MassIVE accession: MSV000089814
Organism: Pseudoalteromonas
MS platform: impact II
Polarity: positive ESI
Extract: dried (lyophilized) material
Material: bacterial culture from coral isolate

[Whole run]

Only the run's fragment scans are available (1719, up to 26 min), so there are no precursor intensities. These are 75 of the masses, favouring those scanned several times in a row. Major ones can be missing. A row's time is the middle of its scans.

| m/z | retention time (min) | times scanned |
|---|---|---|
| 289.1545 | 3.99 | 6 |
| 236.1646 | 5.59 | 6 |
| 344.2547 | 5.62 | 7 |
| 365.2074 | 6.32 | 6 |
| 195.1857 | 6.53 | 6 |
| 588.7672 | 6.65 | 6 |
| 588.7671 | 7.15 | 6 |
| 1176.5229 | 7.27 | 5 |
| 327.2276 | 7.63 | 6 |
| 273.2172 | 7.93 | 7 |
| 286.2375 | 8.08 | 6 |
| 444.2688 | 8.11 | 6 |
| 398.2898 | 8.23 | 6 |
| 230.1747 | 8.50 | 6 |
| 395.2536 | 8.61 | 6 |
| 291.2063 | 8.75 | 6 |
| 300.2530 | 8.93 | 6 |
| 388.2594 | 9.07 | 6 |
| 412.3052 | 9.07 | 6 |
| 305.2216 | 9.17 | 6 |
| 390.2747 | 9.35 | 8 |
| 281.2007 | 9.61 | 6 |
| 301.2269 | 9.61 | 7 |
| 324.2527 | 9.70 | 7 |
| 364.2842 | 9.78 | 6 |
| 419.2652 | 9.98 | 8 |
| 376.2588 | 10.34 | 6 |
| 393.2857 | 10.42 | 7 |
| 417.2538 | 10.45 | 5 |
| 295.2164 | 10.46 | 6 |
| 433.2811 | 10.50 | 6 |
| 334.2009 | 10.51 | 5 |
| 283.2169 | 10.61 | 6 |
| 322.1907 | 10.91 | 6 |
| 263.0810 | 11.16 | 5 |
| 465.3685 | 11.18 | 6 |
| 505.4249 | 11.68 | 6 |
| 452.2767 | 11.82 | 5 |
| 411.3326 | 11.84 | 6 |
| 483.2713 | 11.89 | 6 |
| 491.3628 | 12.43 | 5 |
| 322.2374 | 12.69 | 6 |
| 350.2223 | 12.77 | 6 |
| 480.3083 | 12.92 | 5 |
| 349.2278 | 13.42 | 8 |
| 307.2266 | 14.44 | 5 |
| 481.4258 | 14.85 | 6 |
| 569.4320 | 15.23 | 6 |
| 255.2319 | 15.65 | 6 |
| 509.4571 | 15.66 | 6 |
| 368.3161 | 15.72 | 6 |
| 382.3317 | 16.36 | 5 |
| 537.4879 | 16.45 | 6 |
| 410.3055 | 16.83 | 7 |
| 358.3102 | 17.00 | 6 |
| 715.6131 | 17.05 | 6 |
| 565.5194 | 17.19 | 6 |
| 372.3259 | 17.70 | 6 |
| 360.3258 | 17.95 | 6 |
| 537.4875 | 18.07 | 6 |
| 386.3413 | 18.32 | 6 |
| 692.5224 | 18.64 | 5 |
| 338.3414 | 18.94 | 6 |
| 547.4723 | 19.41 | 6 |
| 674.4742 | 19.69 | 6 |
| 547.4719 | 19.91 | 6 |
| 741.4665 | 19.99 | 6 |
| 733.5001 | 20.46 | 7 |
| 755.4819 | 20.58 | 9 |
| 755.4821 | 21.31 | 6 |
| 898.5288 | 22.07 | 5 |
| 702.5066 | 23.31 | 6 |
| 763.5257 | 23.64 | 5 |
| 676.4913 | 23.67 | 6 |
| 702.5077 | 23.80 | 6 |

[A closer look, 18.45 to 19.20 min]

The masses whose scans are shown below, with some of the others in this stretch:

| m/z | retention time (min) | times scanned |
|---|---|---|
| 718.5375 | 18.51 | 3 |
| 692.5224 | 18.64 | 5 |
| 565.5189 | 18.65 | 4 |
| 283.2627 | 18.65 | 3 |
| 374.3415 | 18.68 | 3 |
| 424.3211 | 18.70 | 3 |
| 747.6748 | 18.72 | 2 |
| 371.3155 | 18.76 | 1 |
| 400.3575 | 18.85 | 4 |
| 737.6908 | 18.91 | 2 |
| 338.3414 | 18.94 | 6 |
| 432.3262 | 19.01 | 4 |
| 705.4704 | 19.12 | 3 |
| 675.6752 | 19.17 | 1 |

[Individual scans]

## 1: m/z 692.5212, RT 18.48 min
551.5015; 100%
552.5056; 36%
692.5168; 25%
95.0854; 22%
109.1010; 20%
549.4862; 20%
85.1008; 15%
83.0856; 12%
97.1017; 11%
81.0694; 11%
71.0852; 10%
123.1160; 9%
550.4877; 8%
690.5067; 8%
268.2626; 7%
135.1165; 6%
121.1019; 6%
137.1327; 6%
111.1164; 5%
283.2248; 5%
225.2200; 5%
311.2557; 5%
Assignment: [M+H]+ of PE 32:0, C37H74NO8P (rule-based lipid annotation).
Peak formulas, by exact mass:
m/z 692.5168 C37H75NO8P+ precursor
m/z 551.5015 C35H67O4+
m/z 549.4862 C35H65O4+
m/z 268.2626 C17H34NO+
m/z 137.1327 C10H17+
m/z 135.1165 C10H15+
m/z 123.1160 C9H15+
m/z 121.1019 C9H13+
m/z 111.1164 C8H15+
m/z 109.1010 C8H13+
m/z 97.1017 C7H13+
m/z 95.0854 C7H11+
m/z 85.1008 C6H13+
m/z 83.0856 C6H11+
m/z 81.0694 C6H9+
m/z 71.0852 C5H11+

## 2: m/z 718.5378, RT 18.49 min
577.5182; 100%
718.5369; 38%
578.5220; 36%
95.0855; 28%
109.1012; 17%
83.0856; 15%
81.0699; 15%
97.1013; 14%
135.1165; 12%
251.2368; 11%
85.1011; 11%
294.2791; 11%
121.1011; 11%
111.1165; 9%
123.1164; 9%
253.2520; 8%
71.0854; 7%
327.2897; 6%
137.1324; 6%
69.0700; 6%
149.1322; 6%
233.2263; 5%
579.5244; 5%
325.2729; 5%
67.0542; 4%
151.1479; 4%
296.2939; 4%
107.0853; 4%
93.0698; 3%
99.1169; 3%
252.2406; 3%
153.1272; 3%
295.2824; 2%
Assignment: [M+H]+ of PE 34:1, C39H76NO8P (rule-based lipid annotation).
Peak formulas, by exact mass:
m/z 718.5369 C39H77NO8P+ precursor
m/z 577.5182 C37H69O4+
m/z 327.2897 C20H39O3+
m/z 325.2729 C20H37O3+
m/z 294.2791 C19H36NO+
m/z 253.2520 C17H33O+
m/z 251.2368 C17H31O+
m/z 233.2263 C17H29+
m/z 149.1322 C11H17+
m/z 137.1324 C10H17+
m/z 135.1165 C10H15+
m/z 123.1164 C9H15+
m/z 121.1011 C9H13+
m/z 111.1165 C8H15+
m/z 109.1012 C8H13+
m/z 97.1013 C7H13+
m/z 95.0855 C7H11+
m/z 85.1011 C6H13+
m/z 83.0856 C6H11+
m/z 81.0699 C6H9+
m/z 71.0854 C5H11+
m/z 69.0700 C5H9+

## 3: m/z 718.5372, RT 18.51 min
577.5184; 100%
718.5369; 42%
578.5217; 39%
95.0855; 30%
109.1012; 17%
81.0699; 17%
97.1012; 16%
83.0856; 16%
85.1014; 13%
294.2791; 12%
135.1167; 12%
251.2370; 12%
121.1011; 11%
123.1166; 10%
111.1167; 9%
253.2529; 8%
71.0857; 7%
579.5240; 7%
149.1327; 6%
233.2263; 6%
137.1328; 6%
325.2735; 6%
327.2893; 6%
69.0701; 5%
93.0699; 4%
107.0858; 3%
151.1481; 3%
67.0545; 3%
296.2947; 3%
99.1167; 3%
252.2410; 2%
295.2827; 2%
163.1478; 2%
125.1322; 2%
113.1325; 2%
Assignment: [M+H]+ of PE 34:1, C39H76NO8P (rule-based lipid annotation).
Peak formulas, by exact mass:
m/z 718.5369 C39H77NO8P+ precursor
m/z 577.5184 C37H69O4+
m/z 327.2893 C20H39O3+
m/z 325.2735 C20H37O3+
m/z 294.2791 C19H36NO+
m/z 253.2529 C17H33O+
m/z 251.2370 C17H31O+
m/z 233.2263 C17H29+
m/z 149.1327 C11H17+
m/z 137.1328 C10H17+
m/z 135.1167 C10H15+
m/z 123.1166 C9H15+
m/z 121.1011 C9H13+
m/z 111.1167 C8H15+
m/z 109.1012 C8H13+
m/z 97.1012 C7H13+
m/z 95.0855 C7H11+
m/z 93.0699 C7H9+
m/z 85.1014 C6H13+
m/z 83.0856 C6H11+
m/z 81.0699 C6H9+
m/z 71.0857 C5H11+
m/z 69.0701 C5H9+

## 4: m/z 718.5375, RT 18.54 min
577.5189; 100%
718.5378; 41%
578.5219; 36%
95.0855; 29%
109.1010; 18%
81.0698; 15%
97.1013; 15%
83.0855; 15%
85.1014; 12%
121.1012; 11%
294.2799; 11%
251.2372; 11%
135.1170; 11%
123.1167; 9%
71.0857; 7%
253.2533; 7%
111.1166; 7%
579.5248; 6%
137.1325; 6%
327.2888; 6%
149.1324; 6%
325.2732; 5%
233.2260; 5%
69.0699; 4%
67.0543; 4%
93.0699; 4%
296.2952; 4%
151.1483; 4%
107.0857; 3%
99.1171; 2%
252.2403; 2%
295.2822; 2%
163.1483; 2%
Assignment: [M+H]+ of PE 34:1, C39H76NO8P (rule-based lipid annotation).
Peak formulas, by exact mass:
m/z 718.5378 C39H77NO8P+ precursor
m/z 577.5189 C37H69O4+
m/z 327.2888 C20H39O3+
m/z 325.2732 C20H37O3+
m/z 294.2799 C19H36NO+
m/z 253.2533 C17H33O+
m/z 251.2372 C17H31O+
m/z 233.2260 C17H29+
m/z 149.1324 C11H17+
m/z 137.1325 C10H17+
m/z 135.1170 C10H15+
m/z 123.1167 C9H15+
m/z 121.1012 C9H13+
m/z 111.1166 C8H15+
m/z 109.1010 C8H13+
m/z 97.1013 C7H13+
m/z 95.0855 C7H11+
m/z 85.1014 C6H13+
m/z 83.0855 C6H11+
m/z 81.0698 C6H9+
m/z 71.0857 C5H11+
m/z 69.0699 C5H9+
m/z 67.0543 C5H7+

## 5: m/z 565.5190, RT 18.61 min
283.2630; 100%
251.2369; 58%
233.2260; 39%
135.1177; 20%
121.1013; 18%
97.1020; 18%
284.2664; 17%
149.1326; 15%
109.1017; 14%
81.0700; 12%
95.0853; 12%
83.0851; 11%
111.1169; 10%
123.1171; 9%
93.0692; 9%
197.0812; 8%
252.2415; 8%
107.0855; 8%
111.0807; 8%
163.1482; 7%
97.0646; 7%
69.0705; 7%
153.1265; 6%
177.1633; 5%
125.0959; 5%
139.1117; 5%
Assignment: Ion formula C36H69O4+; adduct and structure open. Estimated probability 1.00.
Peak formulas, by exact mass:
m/z 283.2630 C18H35O2+
m/z 251.2369 C17H31O+
m/z 233.2260 C17H29+
m/z 177.1633 C13H21+
m/z 163.1482 C12H19+
m/z 153.1265 C10H17O+
m/z 149.1326 C11H17+
m/z 139.1117 C9H15O+
m/z 135.1177 C10H15+
m/z 125.0959 C8H13O+
m/z 123.1171 C9H15+
m/z 121.1013 C9H13+
m/z 111.1169 C8H15+
m/z 111.0807 C7H11O+
m/z 109.1017 C8H13+
m/z 107.0855 C8H11+
m/z 97.1020 C7H13+
m/z 97.0646 C6H9O+
m/z 95.0853 C7H11+
m/z 93.0692 C7H9+
m/z 83.0851 C6H11+
m/z 81.0700 C6H9+
m/z 69.0705 C5H9+

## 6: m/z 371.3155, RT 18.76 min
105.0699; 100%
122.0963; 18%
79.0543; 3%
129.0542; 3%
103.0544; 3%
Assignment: Tentatively Di(2-ethylhexyl) adipate, CCCCC(CC)COC(=O)CCCCC(=O)OCC(CC)CCCC (C22H42O4, [M+H]+). This scan alone may not settle the call. Estimated probability 0.66.
Possible structures for C22H42O4 [M+H]+ (probability):
Di(2-ethylhexyl) adipate, CCCCC(CC)COC(=O)CCCCC(=O)OCC(CC)CCCC: 66%
bis(2,2,4-trimethylpentyl) hexanedioate, CC(C)CC(C)(C)COC(=O)CCCCC(=O)OCC(C)(C)CC(C)C: 4%
Dioctyl adipate, CCCCCCCCOC(=O)CCCCC(=O)OCCCCCCCC: 3%
something else: 27%
Peak formulas, by exact mass:
m/z 105.0699 C8H9+

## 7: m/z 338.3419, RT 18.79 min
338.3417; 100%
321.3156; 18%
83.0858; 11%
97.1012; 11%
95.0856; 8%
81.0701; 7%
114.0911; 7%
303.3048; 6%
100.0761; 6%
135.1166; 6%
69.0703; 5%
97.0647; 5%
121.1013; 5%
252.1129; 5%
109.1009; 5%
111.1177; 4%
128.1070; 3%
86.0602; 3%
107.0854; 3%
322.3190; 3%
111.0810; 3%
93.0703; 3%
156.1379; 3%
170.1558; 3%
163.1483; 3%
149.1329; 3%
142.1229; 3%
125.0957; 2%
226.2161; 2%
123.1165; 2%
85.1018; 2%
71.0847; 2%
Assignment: C22H44NO+; most likely C22H43NO as [M+H]+. No structure assigned. Estimated probability 0.95. Likely class: Fatty Acyls.
Peak formulas, by exact mass:
m/z 338.3417 C22H44NO+ precursor
m/z 321.3156 C22H41O+ (loss of NH3)
m/z 303.3048 C22H39+ (loss of H2O + NH3)
m/z 226.2161 C14H28NO+
m/z 163.1483 C12H19+
m/z 156.1379 C9H18NO+
m/z 149.1329 C11H17+
m/z 142.1229 C8H16NO+
m/z 135.1166 C10H15+
m/z 128.1070 C7H14NO+
m/z 125.0957 C8H13O+
m/z 123.1165 C9H15+
m/z 121.1013 C9H13+
m/z 114.0911 C6H12NO+
m/z 111.1177 C8H15+
m/z 111.0810 C7H11O+
m/z 109.1009 C8H13+
m/z 107.0854 C8H11+
m/z 100.0761 C5H10NO+
m/z 97.1012 C7H13+
m/z 97.0647 C6H9O+
m/z 95.0856 C7H11+
m/z 93.0703 C7H9+
m/z 86.0602 C4H8NO+
m/z 85.1018 C6H13+
m/z 83.0858 C6H11+
m/z 81.0701 C6H9+
m/z 71.0847 C5H11+
m/z 69.0703 C5H9+

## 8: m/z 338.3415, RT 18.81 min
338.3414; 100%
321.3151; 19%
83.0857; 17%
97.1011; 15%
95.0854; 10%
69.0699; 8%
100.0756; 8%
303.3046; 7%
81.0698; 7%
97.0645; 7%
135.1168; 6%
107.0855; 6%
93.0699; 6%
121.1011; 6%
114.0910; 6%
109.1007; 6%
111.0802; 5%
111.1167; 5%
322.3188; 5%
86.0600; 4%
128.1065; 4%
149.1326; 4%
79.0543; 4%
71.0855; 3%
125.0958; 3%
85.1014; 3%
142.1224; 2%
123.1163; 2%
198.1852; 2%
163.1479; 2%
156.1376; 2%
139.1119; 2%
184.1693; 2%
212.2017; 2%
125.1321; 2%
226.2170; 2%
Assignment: C22H44NO+; most likely C22H43NO as [M+H]+. No structure assigned. Estimated probability 0.96. Likely class: Fatty Acyls.
Peak formulas, by exact mass:
m/z 338.3414 C22H44NO+ precursor
m/z 321.3151 C22H41O+ (loss of NH3)
m/z 303.3046 C22H39+ (loss of H2O + NH3)
m/z 226.2170 C14H28NO+
m/z 212.2017 C13H26NO+
m/z 198.1852 C12H24NO+
m/z 184.1693 C11H22NO+
m/z 163.1479 C12H19+
m/z 156.1376 C9H18NO+
m/z 149.1326 C11H17+
m/z 142.1224 C8H16NO+
m/z 139.1119 C9H15O+
m/z 135.1168 C10H15+
m/z 128.1065 C7H14NO+
m/z 125.1321 C9H17+
m/z 125.0958 C8H13O+
m/z 123.1163 C9H15+
m/z 121.1011 C9H13+
m/z 114.0910 C6H12NO+
m/z 111.1167 C8H15+
m/z 111.0802 C7H11O+
m/z 109.1007 C8H13+
m/z 107.0855 C8H11+
m/z 100.0756 C5H10NO+
m/z 97.1011 C7H13+
m/z 97.0645 C6H9O+
m/z 95.0854 C7H11+
m/z 93.0699 C7H9+
m/z 86.0600 C4H8NO+
m/z 85.1014 C6H13+
m/z 83.0857 C6H11+
m/z 81.0698 C6H9+
m/z 79.0543 C6H7+
m/z 71.0855 C5H11+
m/z 69.0699 C5H9+

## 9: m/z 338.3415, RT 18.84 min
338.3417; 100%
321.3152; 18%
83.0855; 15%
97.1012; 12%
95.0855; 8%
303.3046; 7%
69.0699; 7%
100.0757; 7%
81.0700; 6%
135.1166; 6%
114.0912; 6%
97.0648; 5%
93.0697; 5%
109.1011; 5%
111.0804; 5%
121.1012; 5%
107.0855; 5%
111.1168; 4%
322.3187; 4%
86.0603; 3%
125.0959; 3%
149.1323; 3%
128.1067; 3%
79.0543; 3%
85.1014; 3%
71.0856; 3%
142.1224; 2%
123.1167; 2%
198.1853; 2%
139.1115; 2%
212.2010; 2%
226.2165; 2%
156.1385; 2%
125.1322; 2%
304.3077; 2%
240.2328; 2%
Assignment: C22H44NO+; most likely C22H43NO as [M+H]+. No structure assigned. Estimated probability 0.96. Likely class: Fatty Acyls.
Peak formulas, by exact mass:
m/z 338.3417 C22H44NO+ precursor
m/z 321.3152 C22H41O+ (loss of NH3)
m/z 303.3046 C22H39+ (loss of H2O + NH3)
m/z 240.2328 C15H30NO+ (loss of C7H14)
m/z 226.2165 C14H28NO+
m/z 212.2010 C13H26NO+
m/z 198.1853 C12H24NO+
m/z 156.1385 C9H18NO+
m/z 149.1323 C11H17+
m/z 142.1224 C8H16NO+
m/z 139.1115 C9H15O+
m/z 135.1166 C10H15+
m/z 128.1067 C7H14NO+
m/z 125.1322 C9H17+
m/z 125.0959 C8H13O+
m/z 123.1167 C9H15+
m/z 121.1012 C9H13+
m/z 114.0912 C6H12NO+
m/z 111.1168 C8H15+
m/z 111.0804 C7H11O+
m/z 109.1011 C8H13+
m/z 107.0855 C8H11+
m/z 100.0757 C5H10NO+
m/z 97.1012 C7H13+
m/z 97.0648 C6H9O+
m/z 95.0855 C7H11+
m/z 93.0697 C7H9+
m/z 86.0603 C4H8NO+
m/z 85.1014 C6H13+
m/z 83.0855 C6H11+
m/z 81.0700 C6H9+
m/z 79.0543 C6H7+
m/z 71.0856 C5H11+
m/z 69.0699 C5H9+

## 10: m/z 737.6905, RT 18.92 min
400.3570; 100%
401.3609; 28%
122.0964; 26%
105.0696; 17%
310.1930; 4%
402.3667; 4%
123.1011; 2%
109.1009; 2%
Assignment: Small ions: 122.0964 C8H12N+, 105.0696 C8H9+.

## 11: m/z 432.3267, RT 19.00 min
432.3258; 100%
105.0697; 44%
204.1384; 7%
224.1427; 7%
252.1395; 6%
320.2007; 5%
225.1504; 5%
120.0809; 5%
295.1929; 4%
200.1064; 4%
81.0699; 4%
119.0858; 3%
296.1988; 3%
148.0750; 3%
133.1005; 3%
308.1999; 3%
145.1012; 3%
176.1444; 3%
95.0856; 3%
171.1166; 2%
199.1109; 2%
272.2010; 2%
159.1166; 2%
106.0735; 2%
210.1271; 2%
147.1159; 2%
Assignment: Ion formula probably C30H42NO+. Estimated probability 0.59.
Peak formulas, by exact mass:
m/z 432.3258 C30H42NO+ precursor
m/z 320.2007 C22H26NO+
m/z 308.1999 C21H26NO+
m/z 272.2010 C18H26NO+
m/z 252.1395 C17H18NO+
m/z 225.1504 C16H19N+•
m/z 224.1427 C16H18N+
m/z 210.1271 C15H16N+
m/z 204.1384 C13H18NO+
m/z 200.1064 C13H14NO+
m/z 199.1109 C14H15O+
m/z 171.1166 C13H15+
m/z 159.1166 C12H15+
m/z 148.0750 C9H10NO+
m/z 147.1159 C11H15+
m/z 145.1012 C11H13+
m/z 133.1005 C10H13+
m/z 120.0809 C8H10N+
m/z 119.0858 C9H11+
m/z 105.0697 C8H9+
m/z 95.0856 C7H11+
m/z 81.0699 C6H9+

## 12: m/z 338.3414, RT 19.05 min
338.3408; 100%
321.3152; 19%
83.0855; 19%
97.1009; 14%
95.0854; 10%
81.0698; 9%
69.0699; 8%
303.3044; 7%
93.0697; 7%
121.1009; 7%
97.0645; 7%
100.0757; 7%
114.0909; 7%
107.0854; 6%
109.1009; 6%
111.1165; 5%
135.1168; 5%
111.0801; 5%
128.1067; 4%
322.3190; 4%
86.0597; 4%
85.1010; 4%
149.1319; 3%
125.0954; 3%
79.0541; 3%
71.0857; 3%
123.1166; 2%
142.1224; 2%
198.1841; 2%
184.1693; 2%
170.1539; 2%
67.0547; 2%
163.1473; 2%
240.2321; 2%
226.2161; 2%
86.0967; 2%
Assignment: C22H44NO+; most likely C22H43NO as [M+H]+. No structure assigned. Estimated probability 0.96. Likely class: Fatty Acyls.
Peak formulas, by exact mass:
m/z 338.3408 C22H44NO+ precursor
m/z 321.3152 C22H41O+ (loss of NH3)
m/z 303.3044 C22H39+ (loss of H2O + NH3)
m/z 240.2321 C15H30NO+ (loss of C7H14)
m/z 226.2161 C14H28NO+
m/z 184.1693 C11H22NO+
m/z 170.1539 C10H20NO+
m/z 163.1473 C12H19+
m/z 149.1319 C11H17+
m/z 142.1224 C8H16NO+
m/z 135.1168 C10H15+
m/z 128.1067 C7H14NO+
m/z 125.0954 C8H13O+
m/z 123.1166 C9H15+
m/z 121.1009 C9H13+
m/z 114.0909 C6H12NO+
m/z 111.1165 C8H15+
m/z 111.0801 C7H11O+
m/z 109.1009 C8H13+
m/z 107.0854 C8H11+
m/z 100.0757 C5H10NO+
m/z 97.1009 C7H13+
m/z 97.0645 C6H9O+
m/z 95.0854 C7H11+
m/z 93.0697 C7H9+
m/z 86.0967 C5H12N+
m/z 86.0597 C4H8NO+
m/z 85.1010 C6H13+
m/z 83.0855 C6H11+
m/z 81.0698 C6H9+
m/z 79.0541 C6H7+
m/z 71.0857 C5H11+
m/z 69.0699 C5H9+
m/z 67.0547 C5H7+

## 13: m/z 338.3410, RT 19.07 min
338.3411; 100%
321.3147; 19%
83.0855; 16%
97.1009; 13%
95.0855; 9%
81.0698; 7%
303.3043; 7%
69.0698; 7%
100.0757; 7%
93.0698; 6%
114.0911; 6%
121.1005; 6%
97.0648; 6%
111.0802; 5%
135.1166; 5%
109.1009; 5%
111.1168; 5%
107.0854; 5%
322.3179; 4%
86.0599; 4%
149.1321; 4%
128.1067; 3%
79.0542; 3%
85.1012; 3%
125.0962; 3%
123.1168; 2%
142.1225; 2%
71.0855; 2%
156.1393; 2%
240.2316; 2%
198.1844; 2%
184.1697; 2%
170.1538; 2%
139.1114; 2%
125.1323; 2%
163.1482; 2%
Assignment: C22H44NO+; most likely C22H43NO as [M+H]+. No structure assigned. Estimated probability 0.96.
Peak formulas, by exact mass:
m/z 338.3411 C22H44NO+ precursor
m/z 321.3147 C22H41O+ (loss of NH3)
m/z 303.3043 C22H39+ (loss of H2O + NH3)
m/z 240.2316 C15H30NO+ (loss of C7H14)
m/z 198.1844 C12H24NO+
m/z 184.1697 C11H22NO+
m/z 170.1538 C10H20NO+
m/z 163.1482 C12H19+
m/z 149.1321 C11H17+
m/z 142.1225 C8H16NO+
m/z 139.1114 C9H15O+
m/z 135.1166 C10H15+
m/z 128.1067 C7H14NO+
m/z 125.1323 C9H17+
m/z 125.0962 C8H13O+
m/z 123.1168 C9H15+
m/z 121.1005 C9H13+
m/z 114.0911 C6H12NO+
m/z 111.1168 C8H15+
m/z 111.0802 C7H11O+
m/z 109.1009 C8H13+
m/z 107.0854 C8H11+
m/z 100.0757 C5H10NO+
m/z 97.1009 C7H13+
m/z 97.0648 C6H9O+
m/z 95.0855 C7H11+
m/z 93.0698 C7H9+
m/z 86.0599 C4H8NO+
m/z 85.1012 C6H13+
m/z 83.0855 C6H11+
m/z 81.0698 C6H9+
m/z 79.0542 C6H7+
m/z 71.0855 C5H11+
m/z 69.0698 C5H9+

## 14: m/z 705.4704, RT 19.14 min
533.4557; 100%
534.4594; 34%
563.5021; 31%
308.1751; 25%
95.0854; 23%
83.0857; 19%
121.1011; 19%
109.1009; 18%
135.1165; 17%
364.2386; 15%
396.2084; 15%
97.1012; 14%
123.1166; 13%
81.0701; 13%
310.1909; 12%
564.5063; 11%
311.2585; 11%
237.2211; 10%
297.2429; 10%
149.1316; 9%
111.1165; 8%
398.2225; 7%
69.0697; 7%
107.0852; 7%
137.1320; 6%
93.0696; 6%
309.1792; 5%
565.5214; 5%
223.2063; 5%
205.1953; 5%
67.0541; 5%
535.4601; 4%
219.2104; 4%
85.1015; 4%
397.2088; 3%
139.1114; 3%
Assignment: C37H70O10P+; most likely C37H69O10P as [M+H]+. No structure assigned. Estimated probability 0.92.
Peak formulas, by exact mass:
m/z 565.5214 C36H69O4+
m/z 563.5021 C36H67O4+
m/z 533.4557 C34H61O4+
m/z 311.2585 C19H35O3+
m/z 297.2429 C18H33O3+
m/z 237.2211 C16H29O+
m/z 223.2063 C15H27O+
m/z 205.1953 C15H25+
m/z 149.1316 C11H17+
m/z 137.1320 C10H17+
m/z 135.1165 C10H15+
m/z 123.1166 C9H15+
m/z 121.1011 C9H13+
m/z 111.1165 C8H15+
m/z 109.1009 C8H13+
m/z 107.0852 C8H11+
m/z 97.1012 C7H13+
m/z 95.0854 C7H11+
m/z 93.0696 C7H9+
m/z 83.0857 C6H11+
m/z 81.0701 C6H9+
m/z 69.0697 C5H9+
m/z 67.0541 C5H7+

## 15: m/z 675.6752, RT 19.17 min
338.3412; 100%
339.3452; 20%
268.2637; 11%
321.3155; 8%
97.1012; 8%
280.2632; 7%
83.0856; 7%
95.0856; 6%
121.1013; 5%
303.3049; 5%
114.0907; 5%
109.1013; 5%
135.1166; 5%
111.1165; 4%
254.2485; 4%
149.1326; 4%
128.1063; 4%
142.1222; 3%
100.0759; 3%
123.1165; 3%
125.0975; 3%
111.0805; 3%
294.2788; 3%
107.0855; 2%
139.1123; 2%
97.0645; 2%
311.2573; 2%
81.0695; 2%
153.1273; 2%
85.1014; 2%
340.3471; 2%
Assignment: Ion formula C44H87N2O2+; adduct and structure open. Estimated probability 0.99. Likely class: Fatty Acyls.
Peak formulas, by exact mass:
m/z 338.3412 C22H44NO+
m/z 321.3155 C22H41O+
m/z 303.3049 C22H39+
m/z 280.2632 C18H34NO+
m/z 268.2637 C17H34NO+
m/z 254.2485 C16H32NO+
m/z 149.1326 C11H17+
m/z 135.1166 C10H15+
m/z 128.1063 C7H14NO+
m/z 121.1013 C9H13+
m/z 114.0907 C6H12NO+
m/z 111.1165 C8H15+
m/z 109.1013 C8H13+
m/z 97.1012 C7H13+
m/z 95.0856 C7H11+
m/z 83.0856 C6H11+

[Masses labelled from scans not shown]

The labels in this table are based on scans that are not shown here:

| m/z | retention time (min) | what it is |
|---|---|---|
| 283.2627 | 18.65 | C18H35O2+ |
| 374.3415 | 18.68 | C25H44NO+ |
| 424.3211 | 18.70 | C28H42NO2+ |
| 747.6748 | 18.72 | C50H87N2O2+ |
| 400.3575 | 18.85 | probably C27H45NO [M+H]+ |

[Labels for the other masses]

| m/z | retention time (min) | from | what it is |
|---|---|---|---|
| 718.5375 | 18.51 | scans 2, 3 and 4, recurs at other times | PE 34:1, C39H76NO8P [M+H]+ (perhaps background, or a peak's tail) |
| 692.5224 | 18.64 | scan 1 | PE 32:0, C37H74NO8P [M+H]+ |
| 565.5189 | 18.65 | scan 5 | C36H69O4+ |
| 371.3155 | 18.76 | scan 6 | tentatively Di(2-ethylhexyl) adipate, C22H42O4 [M+H]+, usually a lab contaminant |
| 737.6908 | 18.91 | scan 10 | unassigned |
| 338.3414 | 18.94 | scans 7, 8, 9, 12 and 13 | probably C22H43NO [M+H]+ |
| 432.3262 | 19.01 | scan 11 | tentatively C30H42NO+ |
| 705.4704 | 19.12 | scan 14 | probably C37H69O10P [M+H]+ |
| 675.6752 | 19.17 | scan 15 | C44H87N2O2+ |